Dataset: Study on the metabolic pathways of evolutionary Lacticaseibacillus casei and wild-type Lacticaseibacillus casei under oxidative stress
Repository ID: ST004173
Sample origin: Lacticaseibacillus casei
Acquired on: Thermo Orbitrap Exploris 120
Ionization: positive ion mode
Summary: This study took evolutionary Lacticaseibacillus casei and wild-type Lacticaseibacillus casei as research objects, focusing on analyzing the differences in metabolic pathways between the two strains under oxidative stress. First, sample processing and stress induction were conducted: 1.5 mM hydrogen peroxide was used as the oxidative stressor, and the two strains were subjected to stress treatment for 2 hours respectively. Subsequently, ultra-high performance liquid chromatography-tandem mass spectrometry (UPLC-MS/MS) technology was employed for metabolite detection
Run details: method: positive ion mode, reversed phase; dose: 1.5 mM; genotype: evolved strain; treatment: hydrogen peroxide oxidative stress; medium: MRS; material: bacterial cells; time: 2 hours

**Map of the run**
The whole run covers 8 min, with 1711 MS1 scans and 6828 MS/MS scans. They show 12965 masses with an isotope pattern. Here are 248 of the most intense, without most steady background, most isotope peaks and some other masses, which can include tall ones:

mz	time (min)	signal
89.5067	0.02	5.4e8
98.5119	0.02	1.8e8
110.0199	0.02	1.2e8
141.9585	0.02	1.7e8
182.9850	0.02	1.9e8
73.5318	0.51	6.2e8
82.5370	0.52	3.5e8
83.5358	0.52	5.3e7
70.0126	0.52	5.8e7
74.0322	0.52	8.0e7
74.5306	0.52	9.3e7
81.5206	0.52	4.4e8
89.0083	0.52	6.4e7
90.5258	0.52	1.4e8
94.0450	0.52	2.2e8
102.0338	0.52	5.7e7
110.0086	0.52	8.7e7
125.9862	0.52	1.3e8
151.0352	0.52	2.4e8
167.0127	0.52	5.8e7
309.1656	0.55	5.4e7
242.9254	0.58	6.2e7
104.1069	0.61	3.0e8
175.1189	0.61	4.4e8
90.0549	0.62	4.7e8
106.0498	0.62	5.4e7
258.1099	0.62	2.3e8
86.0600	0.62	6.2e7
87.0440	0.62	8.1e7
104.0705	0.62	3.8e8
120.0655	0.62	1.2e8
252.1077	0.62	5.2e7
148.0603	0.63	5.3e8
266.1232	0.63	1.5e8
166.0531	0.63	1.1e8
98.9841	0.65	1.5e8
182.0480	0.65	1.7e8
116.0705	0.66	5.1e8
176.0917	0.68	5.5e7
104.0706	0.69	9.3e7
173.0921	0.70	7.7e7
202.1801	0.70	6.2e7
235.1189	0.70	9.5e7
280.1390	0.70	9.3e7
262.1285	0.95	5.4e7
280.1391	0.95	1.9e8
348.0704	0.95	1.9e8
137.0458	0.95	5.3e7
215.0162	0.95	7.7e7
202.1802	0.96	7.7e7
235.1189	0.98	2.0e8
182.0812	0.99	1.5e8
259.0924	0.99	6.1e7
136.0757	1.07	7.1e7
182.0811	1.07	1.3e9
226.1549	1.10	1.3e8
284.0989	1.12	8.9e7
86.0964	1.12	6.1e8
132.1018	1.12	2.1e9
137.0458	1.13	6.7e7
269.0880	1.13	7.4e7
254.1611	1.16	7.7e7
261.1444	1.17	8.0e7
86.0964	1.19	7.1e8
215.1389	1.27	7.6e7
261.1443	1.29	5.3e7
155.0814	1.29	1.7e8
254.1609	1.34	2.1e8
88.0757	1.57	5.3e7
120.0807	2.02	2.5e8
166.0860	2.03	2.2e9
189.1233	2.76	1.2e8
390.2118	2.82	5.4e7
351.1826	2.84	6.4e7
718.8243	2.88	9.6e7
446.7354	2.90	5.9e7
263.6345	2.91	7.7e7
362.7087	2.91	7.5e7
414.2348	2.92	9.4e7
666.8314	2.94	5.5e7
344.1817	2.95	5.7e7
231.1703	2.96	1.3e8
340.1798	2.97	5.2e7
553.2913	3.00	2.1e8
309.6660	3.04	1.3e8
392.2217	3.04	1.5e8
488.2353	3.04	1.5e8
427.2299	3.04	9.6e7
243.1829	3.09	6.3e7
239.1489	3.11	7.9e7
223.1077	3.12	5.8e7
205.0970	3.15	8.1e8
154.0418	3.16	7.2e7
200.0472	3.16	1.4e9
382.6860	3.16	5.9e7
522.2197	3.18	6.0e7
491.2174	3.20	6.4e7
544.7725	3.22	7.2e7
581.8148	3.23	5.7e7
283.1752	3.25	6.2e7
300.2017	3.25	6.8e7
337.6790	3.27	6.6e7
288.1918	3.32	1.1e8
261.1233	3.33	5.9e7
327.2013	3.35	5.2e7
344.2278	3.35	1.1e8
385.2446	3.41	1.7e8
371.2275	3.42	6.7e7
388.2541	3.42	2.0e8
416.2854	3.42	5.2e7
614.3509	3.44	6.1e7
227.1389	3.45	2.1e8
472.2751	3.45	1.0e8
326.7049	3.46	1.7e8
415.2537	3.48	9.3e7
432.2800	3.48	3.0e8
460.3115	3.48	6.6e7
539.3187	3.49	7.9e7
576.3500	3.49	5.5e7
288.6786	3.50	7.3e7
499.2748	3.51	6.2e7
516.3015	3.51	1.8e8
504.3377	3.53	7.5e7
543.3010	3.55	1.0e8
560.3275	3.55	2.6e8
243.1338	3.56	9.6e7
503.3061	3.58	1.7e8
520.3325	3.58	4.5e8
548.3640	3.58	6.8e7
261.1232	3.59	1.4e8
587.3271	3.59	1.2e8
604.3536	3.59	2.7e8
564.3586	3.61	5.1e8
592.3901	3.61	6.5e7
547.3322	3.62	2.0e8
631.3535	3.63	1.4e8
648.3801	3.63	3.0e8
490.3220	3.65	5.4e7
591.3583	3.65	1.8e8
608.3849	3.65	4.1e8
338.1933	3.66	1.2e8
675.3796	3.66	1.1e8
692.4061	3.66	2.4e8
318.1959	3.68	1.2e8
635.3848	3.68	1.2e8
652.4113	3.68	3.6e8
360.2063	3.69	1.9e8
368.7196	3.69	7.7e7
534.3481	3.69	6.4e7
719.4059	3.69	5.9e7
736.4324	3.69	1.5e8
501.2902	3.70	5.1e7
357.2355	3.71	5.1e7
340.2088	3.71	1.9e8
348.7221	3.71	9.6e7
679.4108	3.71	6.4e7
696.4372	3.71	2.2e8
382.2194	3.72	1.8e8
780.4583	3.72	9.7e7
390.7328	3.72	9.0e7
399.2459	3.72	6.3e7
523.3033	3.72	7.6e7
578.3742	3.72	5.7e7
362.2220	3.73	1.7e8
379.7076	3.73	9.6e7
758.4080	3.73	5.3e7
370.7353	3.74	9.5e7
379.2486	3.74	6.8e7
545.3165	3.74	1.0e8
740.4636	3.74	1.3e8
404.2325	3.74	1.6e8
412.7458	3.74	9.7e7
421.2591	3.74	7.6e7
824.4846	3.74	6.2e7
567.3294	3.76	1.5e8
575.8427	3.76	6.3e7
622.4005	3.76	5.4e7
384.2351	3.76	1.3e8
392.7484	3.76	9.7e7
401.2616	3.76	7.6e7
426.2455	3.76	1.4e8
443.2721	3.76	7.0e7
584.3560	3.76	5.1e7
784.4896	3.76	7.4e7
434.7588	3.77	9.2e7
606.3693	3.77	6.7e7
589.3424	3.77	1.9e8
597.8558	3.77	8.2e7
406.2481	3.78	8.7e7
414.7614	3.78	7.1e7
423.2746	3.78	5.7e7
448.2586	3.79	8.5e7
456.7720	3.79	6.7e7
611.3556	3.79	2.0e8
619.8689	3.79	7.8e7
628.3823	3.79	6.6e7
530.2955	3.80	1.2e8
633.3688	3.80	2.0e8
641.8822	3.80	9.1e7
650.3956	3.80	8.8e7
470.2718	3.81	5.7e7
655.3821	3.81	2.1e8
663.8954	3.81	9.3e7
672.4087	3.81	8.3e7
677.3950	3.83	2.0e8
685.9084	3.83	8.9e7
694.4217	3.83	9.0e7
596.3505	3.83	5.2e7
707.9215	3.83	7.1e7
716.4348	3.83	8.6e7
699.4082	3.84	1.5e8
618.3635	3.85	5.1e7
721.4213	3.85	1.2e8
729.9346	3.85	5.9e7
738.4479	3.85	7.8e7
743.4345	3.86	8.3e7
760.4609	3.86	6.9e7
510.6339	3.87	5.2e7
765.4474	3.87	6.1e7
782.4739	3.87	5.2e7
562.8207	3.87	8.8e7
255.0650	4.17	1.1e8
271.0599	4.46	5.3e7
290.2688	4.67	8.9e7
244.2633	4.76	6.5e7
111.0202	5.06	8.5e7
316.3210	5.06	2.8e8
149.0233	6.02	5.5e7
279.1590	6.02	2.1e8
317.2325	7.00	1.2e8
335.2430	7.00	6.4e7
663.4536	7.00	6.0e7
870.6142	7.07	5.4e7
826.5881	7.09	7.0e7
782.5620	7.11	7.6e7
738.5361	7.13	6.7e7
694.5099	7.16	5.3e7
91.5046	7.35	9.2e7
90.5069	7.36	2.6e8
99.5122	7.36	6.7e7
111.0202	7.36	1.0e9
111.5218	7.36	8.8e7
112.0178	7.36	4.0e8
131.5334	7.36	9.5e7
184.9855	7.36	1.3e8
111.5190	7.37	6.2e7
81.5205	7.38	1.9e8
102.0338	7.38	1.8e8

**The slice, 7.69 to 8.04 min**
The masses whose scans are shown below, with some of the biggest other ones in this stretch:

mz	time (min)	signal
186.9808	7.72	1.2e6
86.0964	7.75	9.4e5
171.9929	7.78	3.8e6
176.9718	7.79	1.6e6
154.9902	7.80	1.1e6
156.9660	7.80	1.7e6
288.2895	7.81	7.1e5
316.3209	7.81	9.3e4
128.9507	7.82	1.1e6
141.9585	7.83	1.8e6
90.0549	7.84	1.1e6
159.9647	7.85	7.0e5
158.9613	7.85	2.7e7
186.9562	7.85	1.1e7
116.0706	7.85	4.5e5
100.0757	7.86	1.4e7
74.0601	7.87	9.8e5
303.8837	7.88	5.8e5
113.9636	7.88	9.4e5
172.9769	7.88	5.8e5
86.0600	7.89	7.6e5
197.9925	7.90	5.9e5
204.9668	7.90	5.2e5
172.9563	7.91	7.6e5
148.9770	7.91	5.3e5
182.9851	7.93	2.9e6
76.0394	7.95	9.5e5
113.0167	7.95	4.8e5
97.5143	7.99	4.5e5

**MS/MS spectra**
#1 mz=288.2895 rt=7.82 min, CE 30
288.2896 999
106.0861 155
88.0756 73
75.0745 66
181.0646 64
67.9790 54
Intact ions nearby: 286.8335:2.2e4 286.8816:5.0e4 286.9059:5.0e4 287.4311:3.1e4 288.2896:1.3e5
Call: Fragment formulas: 106.0861 C4H12NO2+, 88.0756 C4H10NO+. Ion formula C17H38NO2+; adduct and structure open.

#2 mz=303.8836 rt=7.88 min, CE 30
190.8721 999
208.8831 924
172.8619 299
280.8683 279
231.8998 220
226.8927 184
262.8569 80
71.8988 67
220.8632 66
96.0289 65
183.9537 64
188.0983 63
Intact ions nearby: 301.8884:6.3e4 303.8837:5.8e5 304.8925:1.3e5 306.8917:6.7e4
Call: Reads as inorganic or metal-containing ion.

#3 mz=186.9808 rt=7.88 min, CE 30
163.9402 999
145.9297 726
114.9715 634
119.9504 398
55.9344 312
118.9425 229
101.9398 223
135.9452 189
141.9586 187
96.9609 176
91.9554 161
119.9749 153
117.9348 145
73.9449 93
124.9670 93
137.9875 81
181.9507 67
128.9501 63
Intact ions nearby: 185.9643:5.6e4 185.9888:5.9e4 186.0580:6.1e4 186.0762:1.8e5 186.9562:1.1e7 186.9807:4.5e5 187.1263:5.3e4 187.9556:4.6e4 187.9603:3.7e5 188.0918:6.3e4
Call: Reads as inorganic or metal-containing ion. The spectrum may be mixed.

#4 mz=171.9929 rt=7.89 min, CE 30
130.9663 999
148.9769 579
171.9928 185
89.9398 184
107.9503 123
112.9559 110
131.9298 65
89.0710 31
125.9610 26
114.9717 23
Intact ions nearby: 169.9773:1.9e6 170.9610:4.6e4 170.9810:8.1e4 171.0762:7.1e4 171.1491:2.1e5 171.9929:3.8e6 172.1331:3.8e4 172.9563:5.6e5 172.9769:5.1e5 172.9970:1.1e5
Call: Reads as inorganic or metal-containing ion.

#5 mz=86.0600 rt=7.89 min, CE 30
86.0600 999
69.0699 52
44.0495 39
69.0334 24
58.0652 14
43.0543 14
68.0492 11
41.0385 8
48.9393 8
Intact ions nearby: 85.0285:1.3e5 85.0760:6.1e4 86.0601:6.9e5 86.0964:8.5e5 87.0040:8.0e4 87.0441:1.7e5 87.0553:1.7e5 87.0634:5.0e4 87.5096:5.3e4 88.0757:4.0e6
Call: Precursor loses NH3 to 69.0334, C2H2O to 44.0495. Fragments: 69.0334 C4H5O+, 68.0492 C4H6N+, 58.0652 C3H8N+, 44.0495 C2H6N+, 43.0543 C3H7+, 41.0385 C3H5+. C4H8NO+; most likely C4H7NO as [M+H]+. No structure assigned. The spectrum may be mixed.

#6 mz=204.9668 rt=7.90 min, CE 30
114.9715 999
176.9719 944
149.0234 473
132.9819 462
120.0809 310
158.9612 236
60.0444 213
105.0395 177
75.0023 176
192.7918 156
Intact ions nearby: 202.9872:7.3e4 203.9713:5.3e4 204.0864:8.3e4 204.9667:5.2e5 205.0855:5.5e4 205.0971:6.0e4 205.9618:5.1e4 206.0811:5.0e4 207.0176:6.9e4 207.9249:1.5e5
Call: Reads as inorganic or metal-containing ion.

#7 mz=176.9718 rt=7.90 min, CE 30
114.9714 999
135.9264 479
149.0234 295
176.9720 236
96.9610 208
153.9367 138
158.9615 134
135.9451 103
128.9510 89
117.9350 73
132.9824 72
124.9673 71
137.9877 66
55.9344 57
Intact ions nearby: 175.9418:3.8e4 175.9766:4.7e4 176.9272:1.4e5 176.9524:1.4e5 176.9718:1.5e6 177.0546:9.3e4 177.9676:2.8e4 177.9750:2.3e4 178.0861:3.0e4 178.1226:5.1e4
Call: Reads as inorganic or metal-containing ion.

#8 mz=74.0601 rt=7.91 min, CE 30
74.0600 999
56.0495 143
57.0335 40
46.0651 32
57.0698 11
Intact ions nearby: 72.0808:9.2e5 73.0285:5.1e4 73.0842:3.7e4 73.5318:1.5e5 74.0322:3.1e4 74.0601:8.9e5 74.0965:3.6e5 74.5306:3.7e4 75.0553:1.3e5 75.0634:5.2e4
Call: Precursor loses NH3 to 57.0335, H2O to 56.0495, CO to 46.0651. Fragments: 57.0335 C3H5O+, 56.0495 C3H6N+. C3H8NO+; most likely C3H7NO as [M+H]+. No structure assigned.
Structure candidates for C3H7NO [M+H]+, most likely first: Aminoacetone, CC(=O)CN 0.22; Propanamide, CCC(N)=O 0.09; 2-aminoprop-2-en-1-ol, C=C(N)CO 0.03; other 0.66

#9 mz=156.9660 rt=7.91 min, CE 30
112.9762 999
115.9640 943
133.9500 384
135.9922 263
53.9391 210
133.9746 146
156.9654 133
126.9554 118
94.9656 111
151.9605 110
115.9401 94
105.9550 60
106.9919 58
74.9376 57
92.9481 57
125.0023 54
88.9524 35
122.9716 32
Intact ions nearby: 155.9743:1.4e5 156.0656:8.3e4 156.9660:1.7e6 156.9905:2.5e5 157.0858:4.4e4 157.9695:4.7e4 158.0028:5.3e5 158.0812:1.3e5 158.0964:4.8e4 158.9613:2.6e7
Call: Reads as inorganic or metal-containing ion.

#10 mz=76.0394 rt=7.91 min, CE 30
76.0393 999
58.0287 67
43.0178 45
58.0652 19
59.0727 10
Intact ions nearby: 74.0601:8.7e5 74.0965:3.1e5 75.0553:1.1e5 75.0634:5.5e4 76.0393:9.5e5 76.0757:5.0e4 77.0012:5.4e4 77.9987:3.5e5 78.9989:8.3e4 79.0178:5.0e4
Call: Precursor loses H2O to 58.0287. [M+H]+ of C2H5NO2; a weak lead is Acetohydroxamic acid, CC(=O)NO or something close to it.

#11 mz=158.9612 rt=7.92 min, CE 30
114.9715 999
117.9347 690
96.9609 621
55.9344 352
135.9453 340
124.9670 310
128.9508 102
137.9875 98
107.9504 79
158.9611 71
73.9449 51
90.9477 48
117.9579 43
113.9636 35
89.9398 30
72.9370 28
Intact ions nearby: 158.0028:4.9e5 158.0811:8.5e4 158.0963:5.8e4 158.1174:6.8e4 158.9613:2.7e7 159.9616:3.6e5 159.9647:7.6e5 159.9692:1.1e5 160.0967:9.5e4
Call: Reads as inorganic or metal-containing ion.

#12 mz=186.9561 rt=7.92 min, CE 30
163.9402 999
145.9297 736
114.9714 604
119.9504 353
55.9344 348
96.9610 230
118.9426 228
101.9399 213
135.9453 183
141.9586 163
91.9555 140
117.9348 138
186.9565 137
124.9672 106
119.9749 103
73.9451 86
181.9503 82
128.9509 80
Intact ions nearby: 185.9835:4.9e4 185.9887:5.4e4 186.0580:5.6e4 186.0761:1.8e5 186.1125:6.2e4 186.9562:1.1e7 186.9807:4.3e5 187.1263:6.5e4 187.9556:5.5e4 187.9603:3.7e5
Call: Reads as inorganic or metal-containing ion.

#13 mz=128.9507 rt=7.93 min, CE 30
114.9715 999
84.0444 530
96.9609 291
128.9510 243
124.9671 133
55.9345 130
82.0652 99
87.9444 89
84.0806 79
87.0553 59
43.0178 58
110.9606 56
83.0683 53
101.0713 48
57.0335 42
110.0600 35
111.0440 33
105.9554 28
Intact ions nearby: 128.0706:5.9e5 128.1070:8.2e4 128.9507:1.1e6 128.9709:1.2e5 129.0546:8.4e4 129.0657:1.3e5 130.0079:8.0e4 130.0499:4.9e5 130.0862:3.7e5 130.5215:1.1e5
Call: Probably not a sample metabolite as such: iron adduct ion, FeC2H3NO2+.

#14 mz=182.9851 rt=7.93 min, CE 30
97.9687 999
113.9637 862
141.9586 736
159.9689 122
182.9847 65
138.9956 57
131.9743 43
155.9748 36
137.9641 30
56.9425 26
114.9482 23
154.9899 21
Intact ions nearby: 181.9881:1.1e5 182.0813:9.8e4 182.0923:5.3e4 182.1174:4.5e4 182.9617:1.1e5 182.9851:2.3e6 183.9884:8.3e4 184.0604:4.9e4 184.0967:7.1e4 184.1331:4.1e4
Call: Reads as inorganic or metal-containing ion.

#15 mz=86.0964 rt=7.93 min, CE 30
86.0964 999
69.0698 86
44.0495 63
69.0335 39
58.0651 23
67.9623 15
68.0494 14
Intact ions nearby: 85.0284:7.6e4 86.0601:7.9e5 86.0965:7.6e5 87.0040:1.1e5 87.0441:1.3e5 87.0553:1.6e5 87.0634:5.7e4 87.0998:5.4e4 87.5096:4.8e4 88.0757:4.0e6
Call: Precursor loses NH3 to 69.0698, C3H6 to 44.0495. Fragment formulas: 69.0698 C5H9+, 58.0651 C3H8N+, 44.0495 C2H6N+. C5H12N+; most likely C5H11N as [M+H]+. No structure assigned. The spectrum may be mixed.

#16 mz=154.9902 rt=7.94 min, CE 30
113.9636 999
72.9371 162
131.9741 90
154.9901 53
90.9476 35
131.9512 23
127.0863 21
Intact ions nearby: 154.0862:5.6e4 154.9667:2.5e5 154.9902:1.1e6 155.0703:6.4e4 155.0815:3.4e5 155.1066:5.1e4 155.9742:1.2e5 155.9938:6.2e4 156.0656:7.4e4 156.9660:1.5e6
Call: Reads as inorganic or metal-containing ion.

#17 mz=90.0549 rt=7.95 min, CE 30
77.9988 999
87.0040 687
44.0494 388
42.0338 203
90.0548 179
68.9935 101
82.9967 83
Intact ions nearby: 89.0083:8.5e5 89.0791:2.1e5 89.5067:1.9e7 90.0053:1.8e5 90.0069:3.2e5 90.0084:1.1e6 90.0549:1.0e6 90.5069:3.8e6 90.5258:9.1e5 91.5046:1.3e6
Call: Precursor loses CH2O2 to 44.0494. Assigned ions: 44.0494 C2H6N+, 42.0338 C2H4N+. C3H8NO2+; most likely C3H7NO2 as [M+H]+. No structure assigned. Much of the strong signal is not assigned to this ion. The spectrum may be mixed.

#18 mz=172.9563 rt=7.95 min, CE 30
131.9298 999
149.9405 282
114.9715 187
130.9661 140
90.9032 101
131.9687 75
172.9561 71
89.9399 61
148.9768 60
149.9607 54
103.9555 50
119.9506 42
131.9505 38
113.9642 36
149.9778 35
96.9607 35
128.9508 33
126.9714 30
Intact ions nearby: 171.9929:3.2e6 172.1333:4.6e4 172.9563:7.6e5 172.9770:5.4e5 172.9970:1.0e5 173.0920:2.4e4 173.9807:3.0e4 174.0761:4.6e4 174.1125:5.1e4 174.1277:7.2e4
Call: Reads as inorganic or metal-containing ion.

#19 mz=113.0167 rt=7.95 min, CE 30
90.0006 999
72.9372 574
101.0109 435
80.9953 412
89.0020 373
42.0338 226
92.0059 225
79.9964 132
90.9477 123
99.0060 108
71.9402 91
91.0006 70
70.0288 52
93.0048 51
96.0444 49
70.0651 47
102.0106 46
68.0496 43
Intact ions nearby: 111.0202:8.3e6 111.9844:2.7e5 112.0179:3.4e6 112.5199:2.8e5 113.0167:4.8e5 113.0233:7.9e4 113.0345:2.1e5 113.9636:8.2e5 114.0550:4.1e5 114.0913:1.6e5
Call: Unknown. The spectrum may be mixed.

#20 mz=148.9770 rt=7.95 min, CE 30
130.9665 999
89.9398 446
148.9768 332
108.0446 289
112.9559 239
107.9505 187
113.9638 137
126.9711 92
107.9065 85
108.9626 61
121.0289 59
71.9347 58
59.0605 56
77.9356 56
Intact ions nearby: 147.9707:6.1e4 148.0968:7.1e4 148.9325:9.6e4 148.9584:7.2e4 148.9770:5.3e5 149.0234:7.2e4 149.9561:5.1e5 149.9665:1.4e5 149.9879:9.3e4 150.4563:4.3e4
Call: Reads as inorganic or metal-containing ion.

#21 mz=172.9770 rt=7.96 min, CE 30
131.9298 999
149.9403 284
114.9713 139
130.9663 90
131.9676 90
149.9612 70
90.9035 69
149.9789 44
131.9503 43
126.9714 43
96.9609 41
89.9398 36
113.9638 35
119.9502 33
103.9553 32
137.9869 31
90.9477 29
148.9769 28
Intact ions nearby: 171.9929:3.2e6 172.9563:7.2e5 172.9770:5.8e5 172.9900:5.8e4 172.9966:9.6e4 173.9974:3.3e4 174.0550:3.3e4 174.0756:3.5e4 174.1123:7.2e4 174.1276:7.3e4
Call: Reads as inorganic or metal-containing ion. The spectrum may be mixed.

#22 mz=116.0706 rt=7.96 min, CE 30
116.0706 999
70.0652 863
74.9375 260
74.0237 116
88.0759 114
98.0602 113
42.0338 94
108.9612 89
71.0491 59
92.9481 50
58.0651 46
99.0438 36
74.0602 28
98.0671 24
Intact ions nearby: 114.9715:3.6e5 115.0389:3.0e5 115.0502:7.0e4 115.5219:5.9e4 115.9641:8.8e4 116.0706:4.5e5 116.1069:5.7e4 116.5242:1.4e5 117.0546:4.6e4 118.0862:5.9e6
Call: Precursor loses H2O to 98.0602, CO to 88.0759, C3H6 to 74.0237, CH2O2 to 70.0652. Fragments: 98.0602 C5H8NO+, 88.0759 C4H10NO+, 74.0237 C2H4NO2+, 71.0491 C4H7O+, 70.0652 C4H8N+, 42.0338 C2H4N+. [M+H]+ of C5H9NO2; probably Proline, O=C(O)C1CCCN1 or a near isomer. Class: Carboxylic acids and derivatives.
Structure candidates for C5H9NO2 [M+H]+, most likely first: Proline, O=C(O)C1CCCN1 0.38; 2-(prop-1-enylamino)acetic acid, CC=CNCC(=O)O 0.03; other 0.59

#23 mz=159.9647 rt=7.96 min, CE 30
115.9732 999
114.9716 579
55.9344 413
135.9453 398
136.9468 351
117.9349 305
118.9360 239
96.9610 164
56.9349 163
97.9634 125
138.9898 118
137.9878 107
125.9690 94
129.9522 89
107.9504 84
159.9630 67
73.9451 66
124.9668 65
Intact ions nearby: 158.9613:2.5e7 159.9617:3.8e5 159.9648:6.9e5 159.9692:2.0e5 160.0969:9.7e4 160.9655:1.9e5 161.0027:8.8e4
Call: Reads as inorganic or metal-containing ion. The spectrum may be mixed.

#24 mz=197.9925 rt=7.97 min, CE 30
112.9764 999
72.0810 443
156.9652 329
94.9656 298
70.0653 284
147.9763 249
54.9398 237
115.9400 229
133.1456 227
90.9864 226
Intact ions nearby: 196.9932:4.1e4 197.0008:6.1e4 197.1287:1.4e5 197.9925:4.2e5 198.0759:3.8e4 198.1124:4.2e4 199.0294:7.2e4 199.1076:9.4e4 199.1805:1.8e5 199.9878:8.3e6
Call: Reads as inorganic or metal-containing ion.

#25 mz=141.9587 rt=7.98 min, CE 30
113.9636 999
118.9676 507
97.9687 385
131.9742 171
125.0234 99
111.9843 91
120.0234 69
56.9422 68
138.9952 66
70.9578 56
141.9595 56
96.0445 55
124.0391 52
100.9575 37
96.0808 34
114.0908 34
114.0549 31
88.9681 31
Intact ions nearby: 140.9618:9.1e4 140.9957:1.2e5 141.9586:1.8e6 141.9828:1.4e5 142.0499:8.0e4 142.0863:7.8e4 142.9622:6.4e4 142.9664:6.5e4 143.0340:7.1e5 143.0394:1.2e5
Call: Reads as inorganic or metal-containing ion.

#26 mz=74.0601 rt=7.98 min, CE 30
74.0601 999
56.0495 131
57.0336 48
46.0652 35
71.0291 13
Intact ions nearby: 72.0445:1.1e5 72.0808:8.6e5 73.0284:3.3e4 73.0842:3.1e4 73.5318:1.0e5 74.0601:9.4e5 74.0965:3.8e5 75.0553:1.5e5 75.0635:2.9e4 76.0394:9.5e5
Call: Precursor loses NH3 to 57.0336, H2O to 56.0495, CO to 46.0652. Fragments: 57.0336 C3H5O+, 56.0495 C3H6N+. C3H8NO+; most likely C3H7NO as [M+H]+. No structure assigned.
Structure candidates for C3H7NO [M+H]+, most likely first: Aminoacetone, CC(=O)CN 0.22; Propanamide, CCC(N)=O 0.09; 2-aminoprop-2-en-1-ol, C=C(N)CO 0.03; other 0.66

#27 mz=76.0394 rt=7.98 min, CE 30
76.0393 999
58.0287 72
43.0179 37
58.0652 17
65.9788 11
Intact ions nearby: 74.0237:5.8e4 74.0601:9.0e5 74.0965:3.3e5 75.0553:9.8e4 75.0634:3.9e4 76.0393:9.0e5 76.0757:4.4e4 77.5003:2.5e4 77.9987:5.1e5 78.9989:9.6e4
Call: Precursor loses H2O to 58.0287. [M+H]+ of C2H5NO2; a weak lead is Acetohydroxamic acid, CC(=O)NO or something close to it. Class: Carboxylic acids and derivatives.
Structure candidates for C2H5NO2 [M+H]+, most likely first: Acetohydroxamic acid, CC(=O)NO 0.41; Glycine, NCC(=O)O 0.06; other 0.53

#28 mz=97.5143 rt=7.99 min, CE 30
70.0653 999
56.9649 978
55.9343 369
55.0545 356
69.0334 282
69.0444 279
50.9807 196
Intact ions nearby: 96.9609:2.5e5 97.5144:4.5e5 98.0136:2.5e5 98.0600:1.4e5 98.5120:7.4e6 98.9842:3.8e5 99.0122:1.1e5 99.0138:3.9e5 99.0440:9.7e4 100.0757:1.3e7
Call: Unassigned. The spectrum may be mixed.

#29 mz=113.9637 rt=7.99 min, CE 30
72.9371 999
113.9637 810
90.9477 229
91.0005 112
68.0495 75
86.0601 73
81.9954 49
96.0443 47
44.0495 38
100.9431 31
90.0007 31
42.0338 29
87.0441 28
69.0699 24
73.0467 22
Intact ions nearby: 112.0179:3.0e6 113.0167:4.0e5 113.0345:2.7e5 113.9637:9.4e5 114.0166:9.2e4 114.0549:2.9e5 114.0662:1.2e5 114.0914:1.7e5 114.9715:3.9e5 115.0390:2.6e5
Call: No annotation.

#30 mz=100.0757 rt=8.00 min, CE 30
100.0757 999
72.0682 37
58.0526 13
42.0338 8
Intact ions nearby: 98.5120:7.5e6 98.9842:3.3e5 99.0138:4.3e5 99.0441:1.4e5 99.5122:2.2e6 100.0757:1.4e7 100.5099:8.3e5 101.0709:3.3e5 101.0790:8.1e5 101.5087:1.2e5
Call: Ion formula probably C5H10NO+.

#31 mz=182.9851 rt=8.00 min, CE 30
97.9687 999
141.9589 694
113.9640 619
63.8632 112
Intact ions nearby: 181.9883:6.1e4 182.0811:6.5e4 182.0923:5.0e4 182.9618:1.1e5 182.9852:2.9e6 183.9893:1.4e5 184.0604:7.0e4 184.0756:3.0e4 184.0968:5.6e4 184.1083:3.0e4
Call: Reads as inorganic or metal-containing ion.

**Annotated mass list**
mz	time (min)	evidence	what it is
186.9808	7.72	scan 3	probably an inorganic or metal-containing ion
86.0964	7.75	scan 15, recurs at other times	probably C5H11N [M+H]+ (the spectrum may be mixed) (perhaps background, or a peak's tail)
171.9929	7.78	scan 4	probably an inorganic or metal-containing ion
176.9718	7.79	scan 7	probably an inorganic or metal-containing ion
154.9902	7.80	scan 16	probably an inorganic or metal-containing ion
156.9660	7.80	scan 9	probably an inorganic or metal-containing ion
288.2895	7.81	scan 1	C17H38NO2+
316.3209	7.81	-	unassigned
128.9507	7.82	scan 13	probably an iron adduct ion
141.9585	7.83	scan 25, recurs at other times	probably an inorganic or metal-containing ion (perhaps background, or a peak's tail)
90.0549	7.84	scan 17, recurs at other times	probably C3H7NO2 [M+H]+ (the spectrum may be mixed) (perhaps background, or a peak's tail)
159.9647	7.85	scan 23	probably an inorganic or metal-containing ion
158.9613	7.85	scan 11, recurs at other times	probably an inorganic or metal-containing ion (perhaps background, or a peak's tail)
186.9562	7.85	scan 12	probably an inorganic or metal-containing ion
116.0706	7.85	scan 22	likely Proline or an isomer, C5H9NO2 [M+H]+
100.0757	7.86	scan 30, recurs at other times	tentatively C5H10NO+ (perhaps background, or a peak's tail)
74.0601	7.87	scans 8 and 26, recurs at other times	probably C3H7NO [M+H]+ (perhaps background, or a peak's tail)
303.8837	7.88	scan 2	probably an inorganic or metal-containing ion
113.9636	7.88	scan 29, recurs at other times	unassigned (perhaps background, or a peak's tail)
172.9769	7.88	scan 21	probably an inorganic or metal-containing ion
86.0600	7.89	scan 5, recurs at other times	probably C4H7NO [M+H]+ (the spectrum may be mixed) (perhaps background, or a peak's tail)
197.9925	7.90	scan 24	probably an inorganic or metal-containing ion
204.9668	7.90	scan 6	probably an inorganic or metal-containing ion
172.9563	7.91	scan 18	probably an inorganic or metal-containing ion
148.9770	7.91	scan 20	probably an inorganic or metal-containing ion
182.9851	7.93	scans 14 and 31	probably an inorganic or metal-containing ion
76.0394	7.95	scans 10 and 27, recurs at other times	tentatively Acetohydroxamic acid or an isomer, C2H5NO2 [M+H]+ (perhaps background, or a peak's tail)
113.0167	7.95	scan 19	unassigned
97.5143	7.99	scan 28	unassigned